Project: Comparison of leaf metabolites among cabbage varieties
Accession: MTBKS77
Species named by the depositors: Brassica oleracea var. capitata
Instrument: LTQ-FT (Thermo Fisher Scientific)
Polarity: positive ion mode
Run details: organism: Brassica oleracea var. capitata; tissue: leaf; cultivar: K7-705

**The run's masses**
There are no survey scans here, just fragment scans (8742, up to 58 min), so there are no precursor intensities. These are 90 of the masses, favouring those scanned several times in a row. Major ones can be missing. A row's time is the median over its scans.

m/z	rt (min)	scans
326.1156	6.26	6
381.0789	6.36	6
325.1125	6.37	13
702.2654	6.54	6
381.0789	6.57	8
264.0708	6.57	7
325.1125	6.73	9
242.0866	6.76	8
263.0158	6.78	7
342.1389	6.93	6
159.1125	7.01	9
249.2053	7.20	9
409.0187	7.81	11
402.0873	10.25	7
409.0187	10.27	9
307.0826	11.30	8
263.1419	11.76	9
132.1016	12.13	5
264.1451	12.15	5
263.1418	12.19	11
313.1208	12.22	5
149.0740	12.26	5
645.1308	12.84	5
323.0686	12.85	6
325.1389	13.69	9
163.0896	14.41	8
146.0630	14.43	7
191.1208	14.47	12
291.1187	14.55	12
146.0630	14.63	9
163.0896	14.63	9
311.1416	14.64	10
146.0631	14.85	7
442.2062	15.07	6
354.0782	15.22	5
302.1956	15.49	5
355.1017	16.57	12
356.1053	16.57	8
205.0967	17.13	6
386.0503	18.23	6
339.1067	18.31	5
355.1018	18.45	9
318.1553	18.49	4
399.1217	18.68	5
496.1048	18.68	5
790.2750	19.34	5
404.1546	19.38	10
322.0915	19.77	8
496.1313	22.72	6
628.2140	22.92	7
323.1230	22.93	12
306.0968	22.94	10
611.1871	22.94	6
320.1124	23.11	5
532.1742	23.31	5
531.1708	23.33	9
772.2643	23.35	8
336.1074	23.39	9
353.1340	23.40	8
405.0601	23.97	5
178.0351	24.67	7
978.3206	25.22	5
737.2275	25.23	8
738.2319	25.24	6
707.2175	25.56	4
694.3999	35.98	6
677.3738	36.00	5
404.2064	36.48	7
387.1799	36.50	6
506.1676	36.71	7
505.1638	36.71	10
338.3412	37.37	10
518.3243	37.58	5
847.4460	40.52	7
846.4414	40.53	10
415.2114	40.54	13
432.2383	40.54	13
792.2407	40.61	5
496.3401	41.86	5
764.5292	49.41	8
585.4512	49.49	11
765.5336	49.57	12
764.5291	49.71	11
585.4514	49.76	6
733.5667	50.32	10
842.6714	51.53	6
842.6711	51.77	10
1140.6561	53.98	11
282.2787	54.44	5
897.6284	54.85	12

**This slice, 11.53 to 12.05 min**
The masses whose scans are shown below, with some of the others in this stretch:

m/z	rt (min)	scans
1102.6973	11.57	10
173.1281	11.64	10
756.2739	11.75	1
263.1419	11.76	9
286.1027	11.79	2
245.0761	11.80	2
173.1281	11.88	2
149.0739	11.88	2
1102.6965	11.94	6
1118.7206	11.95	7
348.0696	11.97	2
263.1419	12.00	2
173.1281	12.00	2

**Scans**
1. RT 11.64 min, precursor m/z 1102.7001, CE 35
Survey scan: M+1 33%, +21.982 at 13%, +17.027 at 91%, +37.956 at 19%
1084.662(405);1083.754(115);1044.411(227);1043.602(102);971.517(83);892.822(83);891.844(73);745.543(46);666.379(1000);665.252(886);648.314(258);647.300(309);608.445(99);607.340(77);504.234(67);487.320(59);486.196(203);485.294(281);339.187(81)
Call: Tentatively Aureobasidin A, CCC(C)C1NC(=O)C2CCCN2C(=O)C(Cc2ccccc2)N(C)C(=O)C(Cc2ccccc2)NC(=O)C(C(C)C)N(C)C(=O)C(C(C)CC)OC(=O)C(C(C)(C)O)N(C)C(=O)C(CC(C)C)NC(=O)C(C(C)C)N(C)C1=O or a related isomer (C60H92N8O11, [M+H]+). The selected precursor is its M+1 isotope peak. Estimated probability 0.52.

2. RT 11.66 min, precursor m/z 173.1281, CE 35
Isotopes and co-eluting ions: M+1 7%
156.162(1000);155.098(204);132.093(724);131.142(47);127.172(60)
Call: Best ion formula, uncertain: C8H17N2O2+. This scan alone may not settle the call. Much of the strong signal is not assigned to this ion.

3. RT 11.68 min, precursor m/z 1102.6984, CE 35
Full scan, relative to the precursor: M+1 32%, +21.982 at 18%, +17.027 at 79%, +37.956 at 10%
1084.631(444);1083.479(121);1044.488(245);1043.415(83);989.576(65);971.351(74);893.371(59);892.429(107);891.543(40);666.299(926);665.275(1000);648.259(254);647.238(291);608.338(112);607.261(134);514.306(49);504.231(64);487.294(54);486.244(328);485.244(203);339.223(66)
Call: Tentatively Aureobasidin A, CCC(C)C1NC(=O)C2CCCN2C(=O)C(Cc2ccccc2)N(C)C(=O)C(Cc2ccccc2)NC(=O)C(C(C)C)N(C)C(=O)C(C(C)CC)OC(=O)C(C(C)(C)O)N(C)C(=O)C(CC(C)C)NC(=O)C(C(C)C)N(C)C1=O or a related isomer (C60H92N8O11, [M+H]+). The selected precursor is its M+1 isotope peak. Estimated probability 0.52.

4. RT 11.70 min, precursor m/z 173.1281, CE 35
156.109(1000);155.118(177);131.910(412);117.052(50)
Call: Best ion formula, uncertain: C8H17N2O2+. This scan alone may not settle the call. Much of the strong signal is not assigned to this ion.

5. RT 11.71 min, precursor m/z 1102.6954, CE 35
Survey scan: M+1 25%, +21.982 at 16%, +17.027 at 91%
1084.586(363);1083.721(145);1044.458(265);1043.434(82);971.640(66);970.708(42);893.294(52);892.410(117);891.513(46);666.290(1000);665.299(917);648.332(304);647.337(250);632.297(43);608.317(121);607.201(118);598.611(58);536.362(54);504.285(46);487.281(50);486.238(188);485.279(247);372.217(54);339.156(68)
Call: Tentatively Aureobasidin A, CCC(C)C1NC(=O)C2CCCN2C(=O)C(Cc2ccccc2)N(C)C(=O)C(Cc2ccccc2)NC(=O)C(C(C)C)N(C)C(=O)C(C(C)CC)OC(=O)C(C(C)(C)O)N(C)C(=O)C(CC(C)C)NC(=O)C(C(C)C)N(C)C1=O or a related isomer (C60H92N8O11, [M+H]+). The selected precursor is its M+1 isotope peak. Estimated probability 0.52.

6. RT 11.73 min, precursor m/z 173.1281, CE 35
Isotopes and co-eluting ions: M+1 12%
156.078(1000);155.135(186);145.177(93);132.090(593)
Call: Best ion formula, uncertain: C8H17N2O2+. This scan alone may not settle the call. Much of the strong signal is not assigned to this ion.

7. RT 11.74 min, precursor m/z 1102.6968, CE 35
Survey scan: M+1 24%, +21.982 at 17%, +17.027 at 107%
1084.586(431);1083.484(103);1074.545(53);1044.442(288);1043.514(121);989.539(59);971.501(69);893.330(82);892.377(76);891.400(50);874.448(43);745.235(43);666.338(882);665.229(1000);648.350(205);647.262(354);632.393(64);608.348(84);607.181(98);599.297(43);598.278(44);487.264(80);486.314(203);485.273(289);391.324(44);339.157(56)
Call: Tentatively Aureobasidin A, CCC(C)C1NC(=O)C2CCCN2C(=O)C(Cc2ccccc2)N(C)C(=O)C(Cc2ccccc2)NC(=O)C(C(C)C)N(C)C(=O)C(C(C)CC)OC(=O)C(C(C)(C)O)N(C)C(=O)C(CC(C)C)NC(=O)C(C(C)C)N(C)C1=O or a related isomer (C60H92N8O11, [M+H]+). The selected precursor is its M+1 isotope peak. Estimated probability 0.52.

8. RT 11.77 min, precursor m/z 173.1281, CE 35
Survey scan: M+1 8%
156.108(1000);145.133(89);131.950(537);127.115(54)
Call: Best ion formula, uncertain: C8H17N2O2+. This scan alone may not settle the call. Much of the strong signal is not assigned to this ion.

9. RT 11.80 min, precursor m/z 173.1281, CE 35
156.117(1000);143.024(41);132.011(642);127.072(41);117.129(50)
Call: Best ion formula, uncertain: C8H17N2O2+. This scan alone may not settle the call. Much of the strong signal is not assigned to this ion.

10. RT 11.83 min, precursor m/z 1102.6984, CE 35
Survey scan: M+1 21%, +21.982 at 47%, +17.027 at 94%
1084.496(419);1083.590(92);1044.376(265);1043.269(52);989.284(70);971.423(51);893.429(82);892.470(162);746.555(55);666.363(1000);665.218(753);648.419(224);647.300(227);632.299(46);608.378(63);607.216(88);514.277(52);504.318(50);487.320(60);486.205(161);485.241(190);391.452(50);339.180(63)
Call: Tentatively Aureobasidin A, CCC(C)C1NC(=O)C2CCCN2C(=O)C(Cc2ccccc2)N(C)C(=O)C(Cc2ccccc2)NC(=O)C(C(C)C)N(C)C(=O)C(C(C)CC)OC(=O)C(C(C)(C)O)N(C)C(=O)C(CC(C)C)NC(=O)C(C(C)C)N(C)C1=O or a related isomer (C60H92N8O11, [M+H]+). The selected precursor is its M+1 isotope peak. Estimated probability 0.52.

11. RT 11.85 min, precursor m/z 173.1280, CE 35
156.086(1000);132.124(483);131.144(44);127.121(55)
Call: Best ion formula, uncertain: C8H17N2O2+. This scan alone may not settle the call. Much of the strong signal is not assigned to this ion.

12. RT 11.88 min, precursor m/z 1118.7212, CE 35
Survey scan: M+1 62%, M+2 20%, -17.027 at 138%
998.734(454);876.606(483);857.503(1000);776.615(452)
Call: Best ion formula, uncertain: C60H96N9O11+. Another ion of the same compound would help confirm this. Estimated probability 0.77.

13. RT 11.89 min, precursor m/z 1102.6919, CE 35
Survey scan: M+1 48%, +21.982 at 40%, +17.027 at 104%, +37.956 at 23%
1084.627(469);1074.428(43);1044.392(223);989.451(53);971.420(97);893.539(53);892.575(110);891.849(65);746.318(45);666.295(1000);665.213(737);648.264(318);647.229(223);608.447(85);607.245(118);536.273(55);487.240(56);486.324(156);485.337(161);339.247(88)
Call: Tentatively Aureobasidin A, CCC(C)C1NC(=O)C2CCCN2C(=O)C(Cc2ccccc2)N(C)C(=O)C(Cc2ccccc2)NC(=O)C(C(C)C)N(C)C(=O)C(C(C)CC)OC(=O)C(C(C)(C)O)N(C)C(=O)C(CC(C)C)NC(=O)C(C(C)C)N(C)C1=O or a related isomer (C60H92N8O11, [M+H]+). The selected precursor is its M+1 isotope peak. Estimated probability 0.51.

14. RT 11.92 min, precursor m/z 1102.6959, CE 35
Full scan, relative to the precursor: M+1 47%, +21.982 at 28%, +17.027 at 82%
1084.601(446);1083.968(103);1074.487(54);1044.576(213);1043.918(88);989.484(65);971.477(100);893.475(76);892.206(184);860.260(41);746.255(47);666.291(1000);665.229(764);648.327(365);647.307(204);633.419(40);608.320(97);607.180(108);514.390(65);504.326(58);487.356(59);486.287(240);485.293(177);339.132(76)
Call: Tentatively Aureobasidin A, CCC(C)C1NC(=O)C2CCCN2C(=O)C(Cc2ccccc2)N(C)C(=O)C(Cc2ccccc2)NC(=O)C(C(C)C)N(C)C(=O)C(C(C)CC)OC(=O)C(C(C)(C)O)N(C)C(=O)C(CC(C)C)NC(=O)C(C(C)C)N(C)C1=O or a related isomer (C60H92N8O11, [M+H]+). The selected precursor is its M+1 isotope peak. Estimated probability 0.52.

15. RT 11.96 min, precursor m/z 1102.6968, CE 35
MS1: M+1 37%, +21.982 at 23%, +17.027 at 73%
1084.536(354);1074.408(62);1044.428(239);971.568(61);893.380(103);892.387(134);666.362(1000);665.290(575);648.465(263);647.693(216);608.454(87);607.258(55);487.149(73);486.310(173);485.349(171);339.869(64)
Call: Tentatively Aureobasidin A, CCC(C)C1NC(=O)C2CCCN2C(=O)C(Cc2ccccc2)N(C)C(=O)C(Cc2ccccc2)NC(=O)C(C(C)C)N(C)C(=O)C(C(C)CC)OC(=O)C(C(C)(C)O)N(C)C(=O)C(CC(C)C)NC(=O)C(C(C)C)N(C)C1=O or a related isomer (C60H92N8O11, [M+H]+). The selected precursor is its M+1 isotope peak. Estimated probability 0.52.

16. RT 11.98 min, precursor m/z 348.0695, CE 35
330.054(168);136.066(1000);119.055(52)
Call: Best ion formula, uncertain: C10H15N5O7P+.

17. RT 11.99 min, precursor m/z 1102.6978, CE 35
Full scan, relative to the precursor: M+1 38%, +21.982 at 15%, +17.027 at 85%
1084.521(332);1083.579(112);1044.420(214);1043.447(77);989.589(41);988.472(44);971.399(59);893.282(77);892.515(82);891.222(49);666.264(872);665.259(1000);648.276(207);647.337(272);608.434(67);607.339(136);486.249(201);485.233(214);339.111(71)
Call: Tentatively Aureobasidin A, CCC(C)C1NC(=O)C2CCCN2C(=O)C(Cc2ccccc2)N(C)C(=O)C(Cc2ccccc2)NC(=O)C(C(C)C)N(C)C(=O)C(C(C)CC)OC(=O)C(C(C)(C)O)N(C)C(=O)C(CC(C)C)NC(=O)C(C(C)C)N(C)C1=O or a related isomer (C60H92N8O11, [M+H]+). The selected precursor is its M+1 isotope peak. Estimated probability 0.52.

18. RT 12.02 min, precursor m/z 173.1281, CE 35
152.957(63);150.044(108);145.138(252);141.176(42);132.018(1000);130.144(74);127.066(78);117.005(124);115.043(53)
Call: Ion formula C8H17N2O2+; adduct and structure open. This scan alone may not settle the call. Much of the strong signal is not assigned to this ion.

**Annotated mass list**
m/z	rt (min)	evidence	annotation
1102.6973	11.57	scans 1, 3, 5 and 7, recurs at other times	perhaps an isotope peak of C60H93N8O11+ (perhaps background, or a peak's tail)
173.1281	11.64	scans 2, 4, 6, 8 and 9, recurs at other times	tentatively C8H17N2O2+ (the spectrum may be mixed) (perhaps background, or a peak's tail)
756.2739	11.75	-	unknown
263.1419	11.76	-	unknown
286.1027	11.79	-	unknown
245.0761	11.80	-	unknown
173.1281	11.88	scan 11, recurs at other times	tentatively C8H17N2O2+ (the spectrum may be mixed) (perhaps background, or a peak's tail)
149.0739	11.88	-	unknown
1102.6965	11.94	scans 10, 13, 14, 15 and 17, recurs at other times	perhaps an isotope peak of C60H93N8O11+ (perhaps background, or a peak's tail)
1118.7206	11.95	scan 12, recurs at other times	tentatively C60H96N9O11+ (perhaps background, or a peak's tail)
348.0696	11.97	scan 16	tentatively C10H15N5O7P+
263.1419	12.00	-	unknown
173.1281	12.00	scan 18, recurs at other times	probably C8H17N2O2+ (the spectrum may be mixed) (perhaps background, or a peak's tail)